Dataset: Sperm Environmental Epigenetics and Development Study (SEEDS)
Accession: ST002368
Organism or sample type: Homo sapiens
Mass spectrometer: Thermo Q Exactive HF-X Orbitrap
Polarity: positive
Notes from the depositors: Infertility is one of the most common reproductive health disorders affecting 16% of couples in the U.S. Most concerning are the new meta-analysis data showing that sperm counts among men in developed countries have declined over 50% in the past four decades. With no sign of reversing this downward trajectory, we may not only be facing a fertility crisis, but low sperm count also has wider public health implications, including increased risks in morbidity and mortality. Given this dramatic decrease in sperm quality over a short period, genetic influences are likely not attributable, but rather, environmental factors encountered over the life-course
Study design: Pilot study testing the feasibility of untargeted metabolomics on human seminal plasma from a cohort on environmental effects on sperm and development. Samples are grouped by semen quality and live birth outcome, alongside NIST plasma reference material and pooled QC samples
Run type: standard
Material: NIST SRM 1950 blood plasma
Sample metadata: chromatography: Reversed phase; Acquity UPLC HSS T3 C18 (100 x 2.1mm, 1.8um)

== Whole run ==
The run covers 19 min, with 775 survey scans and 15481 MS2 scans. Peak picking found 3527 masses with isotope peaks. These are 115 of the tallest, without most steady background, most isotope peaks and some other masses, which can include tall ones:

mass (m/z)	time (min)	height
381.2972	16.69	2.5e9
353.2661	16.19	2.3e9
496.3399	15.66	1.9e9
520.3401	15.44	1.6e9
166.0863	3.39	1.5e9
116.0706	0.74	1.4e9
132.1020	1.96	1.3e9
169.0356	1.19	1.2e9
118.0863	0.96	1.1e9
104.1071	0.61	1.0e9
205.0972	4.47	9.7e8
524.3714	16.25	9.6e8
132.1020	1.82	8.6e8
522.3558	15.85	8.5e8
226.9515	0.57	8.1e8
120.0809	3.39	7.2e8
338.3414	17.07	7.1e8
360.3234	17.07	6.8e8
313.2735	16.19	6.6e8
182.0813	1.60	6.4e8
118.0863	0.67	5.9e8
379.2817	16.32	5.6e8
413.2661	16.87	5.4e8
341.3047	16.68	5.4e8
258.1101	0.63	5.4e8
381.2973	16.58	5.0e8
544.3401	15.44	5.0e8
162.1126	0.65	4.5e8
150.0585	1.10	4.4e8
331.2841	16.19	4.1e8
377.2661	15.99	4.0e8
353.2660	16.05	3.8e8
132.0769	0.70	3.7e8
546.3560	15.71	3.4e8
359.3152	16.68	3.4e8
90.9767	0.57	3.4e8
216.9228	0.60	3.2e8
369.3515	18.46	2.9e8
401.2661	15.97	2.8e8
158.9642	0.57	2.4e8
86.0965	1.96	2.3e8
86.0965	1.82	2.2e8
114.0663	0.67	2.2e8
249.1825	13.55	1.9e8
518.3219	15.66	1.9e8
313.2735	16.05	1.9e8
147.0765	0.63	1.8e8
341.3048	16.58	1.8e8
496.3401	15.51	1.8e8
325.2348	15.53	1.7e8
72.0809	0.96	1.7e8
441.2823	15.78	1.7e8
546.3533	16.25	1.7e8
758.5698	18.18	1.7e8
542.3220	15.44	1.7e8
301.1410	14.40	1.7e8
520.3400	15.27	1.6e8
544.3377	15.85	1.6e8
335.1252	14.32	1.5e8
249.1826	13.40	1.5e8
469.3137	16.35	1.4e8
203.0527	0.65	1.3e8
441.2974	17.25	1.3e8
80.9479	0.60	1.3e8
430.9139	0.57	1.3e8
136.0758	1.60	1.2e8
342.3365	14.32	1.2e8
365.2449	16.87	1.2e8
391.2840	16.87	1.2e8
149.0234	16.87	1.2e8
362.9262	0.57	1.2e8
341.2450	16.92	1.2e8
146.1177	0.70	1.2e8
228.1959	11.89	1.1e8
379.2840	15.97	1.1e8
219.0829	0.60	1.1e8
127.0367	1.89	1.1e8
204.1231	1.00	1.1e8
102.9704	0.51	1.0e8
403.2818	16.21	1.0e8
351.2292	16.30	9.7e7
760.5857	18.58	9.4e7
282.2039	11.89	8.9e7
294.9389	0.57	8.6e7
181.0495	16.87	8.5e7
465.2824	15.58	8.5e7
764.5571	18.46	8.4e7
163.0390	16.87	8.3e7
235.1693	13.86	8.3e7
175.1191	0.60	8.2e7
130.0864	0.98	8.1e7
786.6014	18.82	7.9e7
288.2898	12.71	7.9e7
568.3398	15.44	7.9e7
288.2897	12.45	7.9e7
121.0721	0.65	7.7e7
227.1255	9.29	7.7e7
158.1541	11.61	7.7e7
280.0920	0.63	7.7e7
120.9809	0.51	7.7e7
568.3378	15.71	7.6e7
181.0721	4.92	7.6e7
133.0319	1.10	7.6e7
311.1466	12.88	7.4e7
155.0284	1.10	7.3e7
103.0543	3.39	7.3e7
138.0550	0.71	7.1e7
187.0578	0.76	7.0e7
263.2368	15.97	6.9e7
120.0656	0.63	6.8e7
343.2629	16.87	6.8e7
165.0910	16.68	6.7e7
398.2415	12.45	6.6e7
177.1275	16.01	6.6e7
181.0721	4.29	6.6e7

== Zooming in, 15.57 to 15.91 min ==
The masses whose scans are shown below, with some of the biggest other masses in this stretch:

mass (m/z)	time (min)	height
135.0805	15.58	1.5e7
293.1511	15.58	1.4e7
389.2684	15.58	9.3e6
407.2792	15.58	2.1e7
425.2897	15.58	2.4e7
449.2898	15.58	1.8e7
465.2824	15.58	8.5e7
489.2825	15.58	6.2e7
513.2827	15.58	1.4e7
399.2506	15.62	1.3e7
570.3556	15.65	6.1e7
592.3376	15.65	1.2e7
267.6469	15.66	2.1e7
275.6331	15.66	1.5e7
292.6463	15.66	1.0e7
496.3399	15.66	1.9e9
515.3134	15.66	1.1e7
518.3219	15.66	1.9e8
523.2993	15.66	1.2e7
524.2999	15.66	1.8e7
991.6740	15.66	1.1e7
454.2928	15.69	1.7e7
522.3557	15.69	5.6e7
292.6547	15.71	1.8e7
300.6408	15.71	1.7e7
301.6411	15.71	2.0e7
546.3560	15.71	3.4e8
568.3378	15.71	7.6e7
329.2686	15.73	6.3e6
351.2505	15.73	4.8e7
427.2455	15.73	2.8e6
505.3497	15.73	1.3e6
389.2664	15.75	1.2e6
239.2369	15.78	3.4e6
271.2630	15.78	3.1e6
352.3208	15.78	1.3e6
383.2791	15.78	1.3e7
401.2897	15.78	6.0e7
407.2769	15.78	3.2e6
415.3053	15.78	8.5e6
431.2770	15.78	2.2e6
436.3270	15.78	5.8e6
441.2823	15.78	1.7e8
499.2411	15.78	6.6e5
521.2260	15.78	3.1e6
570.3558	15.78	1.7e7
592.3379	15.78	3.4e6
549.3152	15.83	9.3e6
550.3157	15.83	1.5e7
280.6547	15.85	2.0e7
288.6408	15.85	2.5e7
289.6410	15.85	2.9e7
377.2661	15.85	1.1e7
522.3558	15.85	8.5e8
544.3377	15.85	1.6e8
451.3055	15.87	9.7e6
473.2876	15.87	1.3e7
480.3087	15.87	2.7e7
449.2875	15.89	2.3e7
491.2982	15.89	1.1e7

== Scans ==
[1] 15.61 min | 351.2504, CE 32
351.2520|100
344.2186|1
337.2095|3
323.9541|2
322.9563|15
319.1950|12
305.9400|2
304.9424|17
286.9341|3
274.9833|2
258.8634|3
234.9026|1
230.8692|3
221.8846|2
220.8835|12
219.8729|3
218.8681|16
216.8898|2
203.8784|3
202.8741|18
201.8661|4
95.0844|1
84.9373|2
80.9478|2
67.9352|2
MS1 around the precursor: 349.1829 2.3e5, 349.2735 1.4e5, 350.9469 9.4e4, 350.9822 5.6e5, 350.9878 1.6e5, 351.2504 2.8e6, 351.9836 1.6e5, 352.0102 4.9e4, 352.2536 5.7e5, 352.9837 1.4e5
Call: Best ion formula, uncertain: C19H36NaO4+. This ion alone may not settle the call.

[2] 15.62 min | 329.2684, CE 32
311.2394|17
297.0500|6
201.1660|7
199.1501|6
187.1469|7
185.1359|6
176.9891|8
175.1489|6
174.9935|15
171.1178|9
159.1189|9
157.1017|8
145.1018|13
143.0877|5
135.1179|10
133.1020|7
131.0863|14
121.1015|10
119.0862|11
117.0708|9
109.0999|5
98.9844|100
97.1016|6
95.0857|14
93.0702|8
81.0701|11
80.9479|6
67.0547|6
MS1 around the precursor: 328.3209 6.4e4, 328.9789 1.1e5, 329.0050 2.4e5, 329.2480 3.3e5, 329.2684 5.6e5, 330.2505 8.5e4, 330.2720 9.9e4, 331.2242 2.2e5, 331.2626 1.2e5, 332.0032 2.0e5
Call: Ion formula C19H37O4+; adduct and structure open. This scan alone may not settle the call. The spectrum may be mixed.

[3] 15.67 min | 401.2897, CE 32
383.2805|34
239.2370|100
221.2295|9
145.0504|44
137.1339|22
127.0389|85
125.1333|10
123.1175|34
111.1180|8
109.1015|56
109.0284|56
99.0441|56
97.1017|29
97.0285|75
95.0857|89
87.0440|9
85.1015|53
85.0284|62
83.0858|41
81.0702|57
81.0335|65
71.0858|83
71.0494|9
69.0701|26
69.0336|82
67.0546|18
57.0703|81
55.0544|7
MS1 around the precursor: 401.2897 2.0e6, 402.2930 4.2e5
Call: Losses from the precursor: H2O to 383.2805, C6H10O5 to 239.2370. Small ions: 127.0389 C6H7O3+, 123.1175 C9H15+, 109.1015 C8H13+, 109.0284 C6H5O2+, 99.0441 C5H7O2+, 97.1017 C7H13+, 97.0285 C5H5O2+, 95.0857 C7H11+, 87.0440 C4H7O2+, 85.1015 C6H13+, 85.0284 C4H5O2+, 83.0858 C6H11+, 81.0702 C6H9+, 81.0335 C5H5O+, 71.0858 C5H11+, 71.0494 C4H7O+, 69.0701 C5H9+, 69.0336 C4H5O+, 67.0546 C5H7+, 57.0703 C4H9+, 55.0544 C4H7+. No confident formula. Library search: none.

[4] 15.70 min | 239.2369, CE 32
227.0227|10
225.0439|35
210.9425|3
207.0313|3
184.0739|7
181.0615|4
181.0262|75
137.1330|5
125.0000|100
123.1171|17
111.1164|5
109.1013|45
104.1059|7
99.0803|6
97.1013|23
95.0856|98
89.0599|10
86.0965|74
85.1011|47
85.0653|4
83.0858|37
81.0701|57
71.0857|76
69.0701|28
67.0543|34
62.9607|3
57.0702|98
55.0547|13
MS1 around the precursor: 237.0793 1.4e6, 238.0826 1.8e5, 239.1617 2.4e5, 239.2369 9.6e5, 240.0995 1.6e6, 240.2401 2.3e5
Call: Small ions: 137.1330 C10H17+, 123.1171 C9H15+, 109.1013 C8H13+, 99.0803 C6H11O+, 97.1013 C7H13+, 95.0856 C7H11+, 85.1011 C6H13+, 83.0858 C6H11+, 81.0701 C6H9+, 71.0857 C5H11+, 69.0701 C5H9+, 67.0543 C5H7+, 57.0702 C4H9+, 55.0547 C4H7+. No confident formula. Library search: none.

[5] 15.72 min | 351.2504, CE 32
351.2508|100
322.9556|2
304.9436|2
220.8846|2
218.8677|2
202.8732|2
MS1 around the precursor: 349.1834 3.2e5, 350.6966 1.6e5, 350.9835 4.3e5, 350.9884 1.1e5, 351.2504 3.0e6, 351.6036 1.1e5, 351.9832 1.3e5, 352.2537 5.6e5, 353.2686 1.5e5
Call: Ion formula C19H36NaO4+; adduct and structure open. This ion alone may not settle the call.

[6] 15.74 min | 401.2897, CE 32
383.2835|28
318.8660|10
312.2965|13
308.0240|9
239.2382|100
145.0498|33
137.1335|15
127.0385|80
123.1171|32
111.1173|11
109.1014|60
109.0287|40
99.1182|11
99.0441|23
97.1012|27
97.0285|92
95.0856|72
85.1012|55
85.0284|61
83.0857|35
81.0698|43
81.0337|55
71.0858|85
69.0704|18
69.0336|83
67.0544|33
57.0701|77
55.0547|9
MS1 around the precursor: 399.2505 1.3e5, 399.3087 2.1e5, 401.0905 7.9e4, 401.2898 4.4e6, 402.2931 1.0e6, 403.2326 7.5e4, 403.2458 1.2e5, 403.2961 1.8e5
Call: Ion formula C22H41O6+; adduct and structure open. (p = 1.00).
Peak formulas, by exact mass: 55.0547: C4H7+ | 57.0701: C4H9+ | 67.0544: C5H7+ | 69.0336: C4H5O+ | 69.0704: C5H9+ | 71.0858: C5H11+ | 81.0337: C5H5O+ | 81.0698: C6H9+ | 83.0857: C6H11+ | 85.0284: C4H5O2+ | 85.1012: C6H13+ | 95.0856: C7H11+ | 97.0285: C5H5O2+ | 97.1012: C7H13+ | 99.0441: C5H7O2+ | 109.0287: C6H5O2+ | 109.1014: C8H13+ | 111.1173: C8H15+ | 123.1171: C9H15+ | 127.0385: C6H7O3+ | 137.1335: C10H17+ | 145.0498: C6H9O4+

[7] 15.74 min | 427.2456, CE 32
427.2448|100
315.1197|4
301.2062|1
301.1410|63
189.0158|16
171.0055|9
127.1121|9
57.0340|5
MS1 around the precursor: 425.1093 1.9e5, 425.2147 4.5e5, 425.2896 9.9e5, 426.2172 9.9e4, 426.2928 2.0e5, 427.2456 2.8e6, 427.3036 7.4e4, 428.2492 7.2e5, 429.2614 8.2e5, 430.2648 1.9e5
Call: C24H36NaO5+; most likely C24H36O5 as [M+Na]+. No structure assigned. (p = 0.87). Class: Benzene and substituted derivatives.
Peak formulas, by exact mass: 57.0340: C3H5O+ | 127.1121: C8H15O+ | 189.0158: C8H6NaO4+ | 301.1410: C16H22NaO4+ loss of C8H14O | 315.1197: C16H20NaO5+ loss of C8H16 | 427.2448: C24H36NaO5+ (precursor)
Chance of each structure for C24H36O5 [M+Na]+: 2-O-octanoyl 1-O-octyl benzene-1,2-dicarboxylate, CCCCCCCCOC(=O)c1ccccc1C(=O)OC(=O)CCCCCCC: 0.11 | CCCCC(CC)COC(=O)c1ccccc1C(=O)OCC(CC)CCC(C)=O (in silico): 0.06 | something else: 0.83

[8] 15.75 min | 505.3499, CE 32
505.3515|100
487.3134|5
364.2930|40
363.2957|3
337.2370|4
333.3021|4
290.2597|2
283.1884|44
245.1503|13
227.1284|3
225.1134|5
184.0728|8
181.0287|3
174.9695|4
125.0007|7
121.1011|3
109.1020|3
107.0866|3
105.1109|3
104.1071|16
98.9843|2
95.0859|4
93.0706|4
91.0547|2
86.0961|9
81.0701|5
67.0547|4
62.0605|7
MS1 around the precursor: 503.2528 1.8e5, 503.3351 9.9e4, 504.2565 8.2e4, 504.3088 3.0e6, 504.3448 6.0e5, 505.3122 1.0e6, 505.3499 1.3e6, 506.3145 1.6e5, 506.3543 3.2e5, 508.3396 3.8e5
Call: Best ion formula, uncertain: C26H51NO6P+. The selected precursor is its M+1 isotope peak.

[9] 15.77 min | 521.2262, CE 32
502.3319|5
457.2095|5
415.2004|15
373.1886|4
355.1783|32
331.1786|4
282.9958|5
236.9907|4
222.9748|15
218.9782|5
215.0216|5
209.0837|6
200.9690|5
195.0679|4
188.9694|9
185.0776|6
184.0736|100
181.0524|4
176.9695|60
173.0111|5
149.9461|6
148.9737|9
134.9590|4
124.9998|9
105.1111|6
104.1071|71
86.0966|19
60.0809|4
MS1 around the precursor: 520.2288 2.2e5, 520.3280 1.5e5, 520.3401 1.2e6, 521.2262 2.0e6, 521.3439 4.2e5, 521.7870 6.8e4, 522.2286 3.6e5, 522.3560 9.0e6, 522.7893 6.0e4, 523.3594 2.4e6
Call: Small ions: 104.1071 C5H14NO+, 86.0966 C5H12N+. Commonly read as 104.1071 (choline), though other structures fit. No confident formula. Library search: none.

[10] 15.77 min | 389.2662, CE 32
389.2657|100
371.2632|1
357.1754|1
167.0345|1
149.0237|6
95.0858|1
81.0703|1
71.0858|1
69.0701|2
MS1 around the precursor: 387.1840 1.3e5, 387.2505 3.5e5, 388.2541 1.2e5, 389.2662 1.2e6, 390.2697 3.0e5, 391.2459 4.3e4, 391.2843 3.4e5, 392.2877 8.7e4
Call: Ion formula C22H38NaO4+; adduct and structure open. This ion alone may not settle the call.

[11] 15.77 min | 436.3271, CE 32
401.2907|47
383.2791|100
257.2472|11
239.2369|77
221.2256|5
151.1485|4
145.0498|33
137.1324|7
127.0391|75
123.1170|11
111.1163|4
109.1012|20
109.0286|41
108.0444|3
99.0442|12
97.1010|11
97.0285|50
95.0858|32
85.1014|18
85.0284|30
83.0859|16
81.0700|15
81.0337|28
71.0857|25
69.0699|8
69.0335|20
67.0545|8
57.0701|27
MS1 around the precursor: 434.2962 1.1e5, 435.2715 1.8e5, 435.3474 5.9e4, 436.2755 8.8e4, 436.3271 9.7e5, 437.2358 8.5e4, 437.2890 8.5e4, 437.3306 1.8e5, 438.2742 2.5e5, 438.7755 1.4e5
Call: C22H46NO7+; most likely C22H42O7 as [M+NH4]+. No structure assigned. (p = 0.99).
Peak formulas, by exact mass: 57.0701: C4H9+ | 67.0545: C5H7+ | 69.0335: C4H5O+ | 69.0699: C5H9+ | 71.0857: C5H11+ | 81.0337: C5H5O+ | 81.0700: C6H9+ | 83.0859: C6H11+ | 85.0284: C4H5O2+ | 85.1014: C6H13+ | 95.0858: C7H11+ | 97.0285: C5H5O2+ | 97.1010: C7H13+ | 99.0442: C5H7O2+ | 109.0286: C6H5O2+ | 109.1012: C8H13+ | 123.1170: C9H15+ | 127.0391: C6H7O3+ | 137.1324: C10H17+ | 145.0498: C6H9O4+ | 151.1485: C11H19+ | 221.2256: C16H29+ | 239.2369: C16H31O+ loss of C6H15NO6 | 257.2472: C16H33O2+ loss of C6H13NO5 | 383.2791: C22H39O5+ loss of 2 H2O + NH3 | 401.2907: C22H41O6+ loss of H2O + NH3
Chance of each structure for C22H42O7 [M+NH4]+: CCCCCCCCCCCCCCCC(=O)OCC1OC(O)C(O)C(O)C1O: 0.08 | CCCCCCCCCCCCCCCC(=O)OC1C(O)C(O)C(O)C(O)C1O: 0.03 | something else: 0.89

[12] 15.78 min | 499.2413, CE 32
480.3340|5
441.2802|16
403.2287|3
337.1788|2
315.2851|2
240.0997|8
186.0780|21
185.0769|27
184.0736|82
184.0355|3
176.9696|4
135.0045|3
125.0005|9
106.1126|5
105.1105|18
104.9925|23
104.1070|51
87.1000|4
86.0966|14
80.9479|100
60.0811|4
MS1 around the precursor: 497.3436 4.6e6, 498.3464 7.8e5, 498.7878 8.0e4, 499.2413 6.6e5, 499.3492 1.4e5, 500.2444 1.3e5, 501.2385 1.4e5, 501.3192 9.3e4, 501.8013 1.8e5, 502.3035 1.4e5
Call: Small ions: 104.1070 C5H14NO+, 86.0966 C5H12N+. Commonly read as 104.1070 (choline), though other structures fit. No confident formula. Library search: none.

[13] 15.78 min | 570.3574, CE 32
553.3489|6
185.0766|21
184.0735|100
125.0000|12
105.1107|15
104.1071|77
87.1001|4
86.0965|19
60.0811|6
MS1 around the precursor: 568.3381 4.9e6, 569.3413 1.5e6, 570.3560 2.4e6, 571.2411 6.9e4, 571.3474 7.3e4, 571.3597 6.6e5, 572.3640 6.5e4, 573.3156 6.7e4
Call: LPC 22:5, C30H52NO7P, [M+H]+; lysophosphatidylcholine by its class-specific fragments. The chain is known only by its carbons and double bonds.
Peak formulas, by exact mass: 60.0811: C3H10N+ | 86.0965: C5H12N+ | 104.1071: C5H14NO+ | 125.0000: C2H6O4P+ | 184.0735: C5H15NO4P+

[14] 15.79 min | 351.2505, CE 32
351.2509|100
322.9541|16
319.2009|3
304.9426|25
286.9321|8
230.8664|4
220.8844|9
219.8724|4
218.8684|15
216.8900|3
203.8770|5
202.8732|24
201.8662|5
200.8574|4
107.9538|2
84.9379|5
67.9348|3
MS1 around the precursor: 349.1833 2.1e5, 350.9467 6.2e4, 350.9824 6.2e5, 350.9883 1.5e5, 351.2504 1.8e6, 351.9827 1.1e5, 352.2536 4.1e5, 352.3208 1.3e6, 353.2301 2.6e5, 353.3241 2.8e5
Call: Ion formula C19H36NaO4+; adduct and structure open. This ion alone may not settle the call.

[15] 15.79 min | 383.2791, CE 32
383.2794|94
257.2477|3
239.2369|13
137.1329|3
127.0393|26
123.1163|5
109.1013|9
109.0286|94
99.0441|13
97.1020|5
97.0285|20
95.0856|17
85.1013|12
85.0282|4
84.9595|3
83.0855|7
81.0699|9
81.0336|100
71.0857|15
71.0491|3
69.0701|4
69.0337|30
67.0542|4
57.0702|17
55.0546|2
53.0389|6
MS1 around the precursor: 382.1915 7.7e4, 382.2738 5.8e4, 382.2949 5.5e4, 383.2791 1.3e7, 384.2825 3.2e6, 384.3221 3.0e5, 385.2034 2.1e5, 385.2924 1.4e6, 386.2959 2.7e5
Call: Appears at about the same time as scan 11, and the two masses fit one molecule, C22H42O7, as [M+NH4]+ there and [M+H-2H2O]+ here. The ion is then C22H39O5+.
Peak formulas, by exact mass: 53.0389: C4H5+ | 57.0702: C4H9+ | 69.0337: C4H5O+ | 69.0701: C5H9+ | 71.0857: C5H11+ | 81.0336: C5H5O+ | 81.0699: C6H9+ | 83.0855: C6H11+ | 85.0282: C4H5O2+ | 85.1013: C6H13+ | 95.0856: C7H11+ | 97.0285: C5H5O2+ | 97.1020: C7H13+ | 99.0441: C5H7O2+ | 109.0286: C6H5O2+ | 109.1013: C8H13+ | 123.1163: C9H15+ | 127.0393: C6H7O3+ | 239.2369: C16H31O+ loss of C6H8O4 | 383.2794: C22H39O5+ (precursor)

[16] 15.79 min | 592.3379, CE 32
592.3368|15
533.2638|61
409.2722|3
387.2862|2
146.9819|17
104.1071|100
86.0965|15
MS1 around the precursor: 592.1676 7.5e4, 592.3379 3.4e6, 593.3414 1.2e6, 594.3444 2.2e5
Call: Elutes with scan 13, and the two masses fit one molecule, C30H52NO7P, as [M+H]+ there and [M+Na]+ here. A weak lead: LPC 22:5, C30H52NO7P, [M+Na]+. (p = 0.57).
Peak formulas, by exact mass: 86.0965: C5H12N+ | 104.1071: C5H14NO+ | 146.9819: C2H5NaO4P+ | 533.2638: C27H43NaO7P+ loss of C3H9N | 592.3368: C30H52NNaO7P+ (precursor)

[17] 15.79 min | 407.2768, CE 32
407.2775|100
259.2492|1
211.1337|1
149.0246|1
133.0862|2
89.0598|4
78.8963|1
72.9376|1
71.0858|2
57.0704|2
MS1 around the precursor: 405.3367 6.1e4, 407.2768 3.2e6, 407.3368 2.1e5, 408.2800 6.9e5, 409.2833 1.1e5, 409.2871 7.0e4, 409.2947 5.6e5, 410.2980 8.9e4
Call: Best ion formula, uncertain: C22H40NaO5+. This ion alone may not settle the call. (p = 0.68).
Peak formulas, by exact mass: 57.0704: C4H9+ | 71.0858: C5H11+ | 211.1337: C12H19O3+ loss of C10H21NaO2 | 407.2775: C22H40NaO5+ (precursor)

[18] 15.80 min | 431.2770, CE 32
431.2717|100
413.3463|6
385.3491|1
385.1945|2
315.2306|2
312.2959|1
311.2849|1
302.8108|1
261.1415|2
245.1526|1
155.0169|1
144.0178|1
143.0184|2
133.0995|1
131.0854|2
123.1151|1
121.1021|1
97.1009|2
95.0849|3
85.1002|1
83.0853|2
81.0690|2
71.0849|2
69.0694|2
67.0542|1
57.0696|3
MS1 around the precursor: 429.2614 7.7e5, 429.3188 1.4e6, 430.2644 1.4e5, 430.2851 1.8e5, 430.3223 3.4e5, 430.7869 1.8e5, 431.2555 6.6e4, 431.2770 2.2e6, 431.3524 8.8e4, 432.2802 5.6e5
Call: Small ions: 131.0854 C10H11+, 97.1009 C7H13+, 83.0853 C6H11+, 69.0694 C5H9+, 67.0542 C5H7+, 57.0696 C4H9+. No confident formula. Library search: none.

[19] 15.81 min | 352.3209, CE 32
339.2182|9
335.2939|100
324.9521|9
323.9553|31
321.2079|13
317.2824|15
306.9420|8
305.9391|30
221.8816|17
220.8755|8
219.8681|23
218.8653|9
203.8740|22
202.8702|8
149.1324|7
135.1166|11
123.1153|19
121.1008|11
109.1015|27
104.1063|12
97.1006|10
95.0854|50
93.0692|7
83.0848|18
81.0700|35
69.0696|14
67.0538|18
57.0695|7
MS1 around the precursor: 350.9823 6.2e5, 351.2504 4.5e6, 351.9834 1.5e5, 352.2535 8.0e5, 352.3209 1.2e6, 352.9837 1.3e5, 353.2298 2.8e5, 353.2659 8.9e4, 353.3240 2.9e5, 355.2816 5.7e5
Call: Ion formula C22H42NO2+; adduct and structure open. (p = 0.97).
Peak formulas, by exact mass: 57.0695: C4H9+ | 67.0538: C5H7+ | 69.0696: C5H9+ | 81.0700: C6H9+ | 83.0848: C6H11+ | 93.0692: C7H9+ | 95.0854: C7H11+ | 97.1006: C7H13+ | 104.1063: C5H14NO+ | 109.1015: C8H13+ | 121.1008: C9H13+ | 135.1166: C10H15+ | 149.1324: C11H17+ | 335.2939: C22H39O2+ loss of NH3

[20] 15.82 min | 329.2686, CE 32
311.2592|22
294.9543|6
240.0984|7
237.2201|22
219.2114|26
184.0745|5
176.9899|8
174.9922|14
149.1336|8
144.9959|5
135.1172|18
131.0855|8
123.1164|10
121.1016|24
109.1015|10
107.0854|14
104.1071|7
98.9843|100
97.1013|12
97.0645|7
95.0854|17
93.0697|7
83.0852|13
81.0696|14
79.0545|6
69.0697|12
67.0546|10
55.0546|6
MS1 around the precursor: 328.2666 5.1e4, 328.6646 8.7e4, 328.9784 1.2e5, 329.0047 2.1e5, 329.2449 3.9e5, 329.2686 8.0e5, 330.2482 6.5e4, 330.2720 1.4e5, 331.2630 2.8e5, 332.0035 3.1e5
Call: Ion formula C19H37O4+; adduct and structure open. (p = 1.00) Class: Glycerolipids. The spectrum may be mixed.
Peak formulas, by exact mass: 55.0546: C4H7+ | 67.0546: C5H7+ | 69.0697: C5H9+ | 79.0545: C6H7+ | 81.0696: C6H9+ | 83.0852: C6H11+ | 93.0697: C7H9+ | 95.0854: C7H11+ | 97.0645: C6H9O+ | 97.1013: C7H13+ | 107.0854: C8H11+ | 109.1015: C8H13+ | 121.1016: C9H13+ | 123.1164: C9H15+ | 131.0855: C10H11+ | 135.1172: C10H15+ | 149.1336: C11H17+ | 219.2114: C16H27+ | 311.2592: C19H35O3+ loss of H2O

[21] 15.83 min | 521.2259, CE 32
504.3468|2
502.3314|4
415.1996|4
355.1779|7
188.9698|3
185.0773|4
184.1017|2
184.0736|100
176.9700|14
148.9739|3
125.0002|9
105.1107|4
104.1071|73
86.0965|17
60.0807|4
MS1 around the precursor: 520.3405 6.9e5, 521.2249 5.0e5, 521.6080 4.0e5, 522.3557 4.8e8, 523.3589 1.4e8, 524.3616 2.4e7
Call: Small ions: 104.1071 C5H14NO+, 86.0965 C5H12N+. Commonly read as 104.1071 (choline), though other structures fit. Candidate ion formulas, none certain: C24H38KN2O8+ 0.15; C23H38ClN2O9+ 0.11; C22H38N2O10P+ 0.08. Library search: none. The spectrum may be mixed.

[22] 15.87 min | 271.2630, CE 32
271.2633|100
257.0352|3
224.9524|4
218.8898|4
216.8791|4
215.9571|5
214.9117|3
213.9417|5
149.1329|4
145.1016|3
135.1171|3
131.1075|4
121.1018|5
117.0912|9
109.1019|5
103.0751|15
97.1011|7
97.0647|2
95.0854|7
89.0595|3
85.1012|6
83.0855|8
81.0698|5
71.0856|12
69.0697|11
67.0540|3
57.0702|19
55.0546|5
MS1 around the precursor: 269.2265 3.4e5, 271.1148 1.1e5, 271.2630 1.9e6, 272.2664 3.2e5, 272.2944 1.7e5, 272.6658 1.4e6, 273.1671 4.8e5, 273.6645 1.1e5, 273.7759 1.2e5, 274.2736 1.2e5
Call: C17H35O2+; most likely C17H34O2 as [M+H]+. No structure assigned. (p = 0.94). Class: Fatty Acyls.
Peak formulas, by exact mass: 55.0546: C4H7+ | 57.0702: C4H9+ | 67.0540: C5H7+ | 69.0697: C5H9+ | 71.0856: C5H11+ | 81.0698: C6H9+ | 83.0855: C6H11+ loss of C11H24O2 | 85.1012: C6H13+ loss of C11H22O2 | 95.0854: C7H11+ | 97.0647: C6H9O+ | 97.1011: C7H13+ loss of C10H22O2 | 103.0751: C5H11O2+ loss of C12H24 | 109.1019: C8H13+ | 117.0912: C6H13O2+ loss of C11H22 | 121.1018: C9H13+ | 131.1075: C7H15O2+ loss of C10H20 | 135.1171: C10H15+ | 149.1329: C11H17+ | 271.2633: C17H35O2+ (precursor)
Chance of each structure for C17H34O2 [M+H]+: Methyl hexadecanoate, CCCCCCCCCCCCCCCC(=O)OC: 0.36 | something else: 0.64

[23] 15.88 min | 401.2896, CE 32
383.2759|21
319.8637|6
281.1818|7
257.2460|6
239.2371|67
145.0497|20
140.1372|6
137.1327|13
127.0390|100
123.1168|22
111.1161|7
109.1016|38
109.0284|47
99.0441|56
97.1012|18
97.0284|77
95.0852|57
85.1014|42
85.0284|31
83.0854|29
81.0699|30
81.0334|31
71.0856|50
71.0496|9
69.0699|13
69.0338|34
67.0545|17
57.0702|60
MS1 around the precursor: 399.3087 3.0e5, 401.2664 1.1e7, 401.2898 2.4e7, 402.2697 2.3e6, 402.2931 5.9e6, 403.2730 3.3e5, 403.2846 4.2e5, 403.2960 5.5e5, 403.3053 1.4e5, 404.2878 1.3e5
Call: Appears at about the same time as scan 11, and together they fit one molecule, C22H42O7, as [M+NH4]+ there and [M+H-H2O]+ here. So this ion is probably C22H41O6+.
Peak formulas, by exact mass: 57.0702: C4H9+ | 67.0545: C5H7+ | 69.0338: C4H5O+ | 69.0699: C5H9+ | 71.0496: C4H7O+ | 71.0856: C5H11+ | 81.0334: C5H5O+ | 81.0699: C6H9+ | 83.0854: C6H11+ | 85.0284: C4H5O2+ | 85.1014: C6H13+ | 95.0852: C7H11+ | 97.0284: C5H5O2+ | 97.1012: C7H13+ | 99.0441: C5H7O2+ | 109.0284: C6H5O2+ | 109.1016: C8H13+ | 111.1161: C8H15+ | 123.1168: C9H15+ | 127.0390: C6H7O3+ | 137.1327: C10H17+ | 145.0497: C6H9O4+ | 239.2371: C16H31O+ loss of C6H10O5

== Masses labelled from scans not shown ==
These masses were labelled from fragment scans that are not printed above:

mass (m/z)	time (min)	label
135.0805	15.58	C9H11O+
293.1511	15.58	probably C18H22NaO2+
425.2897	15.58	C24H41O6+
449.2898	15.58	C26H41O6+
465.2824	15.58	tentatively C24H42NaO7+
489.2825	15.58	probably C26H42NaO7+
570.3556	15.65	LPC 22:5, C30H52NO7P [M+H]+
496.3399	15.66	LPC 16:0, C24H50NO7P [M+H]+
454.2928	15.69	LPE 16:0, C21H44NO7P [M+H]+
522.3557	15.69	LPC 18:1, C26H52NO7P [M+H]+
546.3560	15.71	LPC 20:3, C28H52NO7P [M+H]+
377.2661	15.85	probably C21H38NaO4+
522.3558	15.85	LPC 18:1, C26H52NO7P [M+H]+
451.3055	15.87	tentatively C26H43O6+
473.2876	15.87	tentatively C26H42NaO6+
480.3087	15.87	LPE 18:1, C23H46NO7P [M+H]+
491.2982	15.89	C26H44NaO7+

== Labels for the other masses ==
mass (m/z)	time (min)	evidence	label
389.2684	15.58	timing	probably [M+H-2H2O]+ of the molecule that gives 425.2897 (C24H40O6)
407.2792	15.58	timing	probably [M+H-H2O]+ of the molecule that gives 425.2897 (C24H40O6)
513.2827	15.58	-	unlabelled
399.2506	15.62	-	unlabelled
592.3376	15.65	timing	probably [M+Na]+ of the molecule that gives 570.3556 (LPC 22:5)
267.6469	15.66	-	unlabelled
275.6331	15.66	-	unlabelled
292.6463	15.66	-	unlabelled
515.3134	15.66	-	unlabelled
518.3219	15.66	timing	probably [M+Na]+ of the molecule that gives 496.3399 (LPC 16:0)
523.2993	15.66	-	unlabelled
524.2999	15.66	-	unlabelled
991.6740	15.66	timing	probably [2M+H]+ of the molecule that gives 496.3399 (LPC 16:0)
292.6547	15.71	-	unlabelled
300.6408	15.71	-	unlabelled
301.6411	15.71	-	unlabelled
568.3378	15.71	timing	probably [M+Na]+ of the molecule that gives 546.3560 (LPC 20:3)
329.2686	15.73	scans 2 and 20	probably C19H37O4+ (the spectrum may be mixed)
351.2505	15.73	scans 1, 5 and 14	tentatively C19H36NaO4+
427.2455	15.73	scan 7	probably C24H36O5 [M+Na]+
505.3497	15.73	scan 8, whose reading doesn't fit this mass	unlabelled
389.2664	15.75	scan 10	probably C22H38NaO4+
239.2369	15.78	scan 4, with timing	probably an in-source fragment of the molecule that gives 436.3270 (C22H42O7)
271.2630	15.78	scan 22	probably C17H34O2 [M+H]+
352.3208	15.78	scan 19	C22H42NO2+
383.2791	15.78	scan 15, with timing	probably [M+H-2H2O]+ of the molecule that gives 436.3270 (C22H42O7)
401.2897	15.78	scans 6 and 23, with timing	probably [M+H-H2O]+ of the molecule that gives 436.3270 (C22H42O7)
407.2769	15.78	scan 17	tentatively C22H40NaO5+
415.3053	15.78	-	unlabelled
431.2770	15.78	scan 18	unlabelled
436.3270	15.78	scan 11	probably C22H42O7 [M+NH4]+
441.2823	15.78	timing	probably [M+Na]+ of the molecule that gives 436.3270 (C22H42O7)
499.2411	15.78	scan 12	unlabelled
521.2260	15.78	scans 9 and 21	unlabelled
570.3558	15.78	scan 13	LPC 22:5, C30H52NO7P [M+H]+
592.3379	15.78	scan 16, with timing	probably [M+Na]+ of the molecule that gives 570.3558 (LPC 22:5)
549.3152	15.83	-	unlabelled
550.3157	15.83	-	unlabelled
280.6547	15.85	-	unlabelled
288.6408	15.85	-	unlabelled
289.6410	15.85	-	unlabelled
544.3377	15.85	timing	probably [M+Na]+ of the molecule that gives 522.3558 (LPC 18:1)
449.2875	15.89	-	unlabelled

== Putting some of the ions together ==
- At 15.58 min, 3 masses probably come from one molecule, C24H40O6: 425.2897 [M+H]+, 407.2792 [M+H-H2O]+ and 389.2684 [M+H-2H2O]+.
- At 15.65 min, 2 masses probably come from one molecule, LPC 22:5 (C30H52NO7P): 570.3556 [M+H]+ and 592.3376 [M+Na]+.
- At 15.66 min, 3 masses probably come from one molecule, LPC 16:0 (C24H50NO7P): 496.3399 [M+H]+, 518.3219 [M+Na]+ and 991.6740 [2M+H]+.
- At 15.71 min, 2 masses probably come from one molecule, LPC 20:3 (C28H52NO7P): 546.3560 [M+H]+ and 568.3378 [M+Na]+.
- At 15.78 min, 2 masses probably come from one molecule, LPC 22:5 (C30H52NO7P): 570.3558 [M+H]+ and 592.3379 [M+Na]+.
- At 15.78 min, 5 masses probably come from one molecule, C22H42O7: 436.3270 [M+NH4]+, 441.2823 [M+Na]+, 401.2897 [M+H-H2O]+, 383.2791 [M+H-2H2O]+ and 239.2369 fragment.
- At 15.85 min, 2 masses probably come from one molecule, LPC 18:1 (C26H52NO7P): 522.3558 [M+H]+ and 544.3377 [M+Na]+.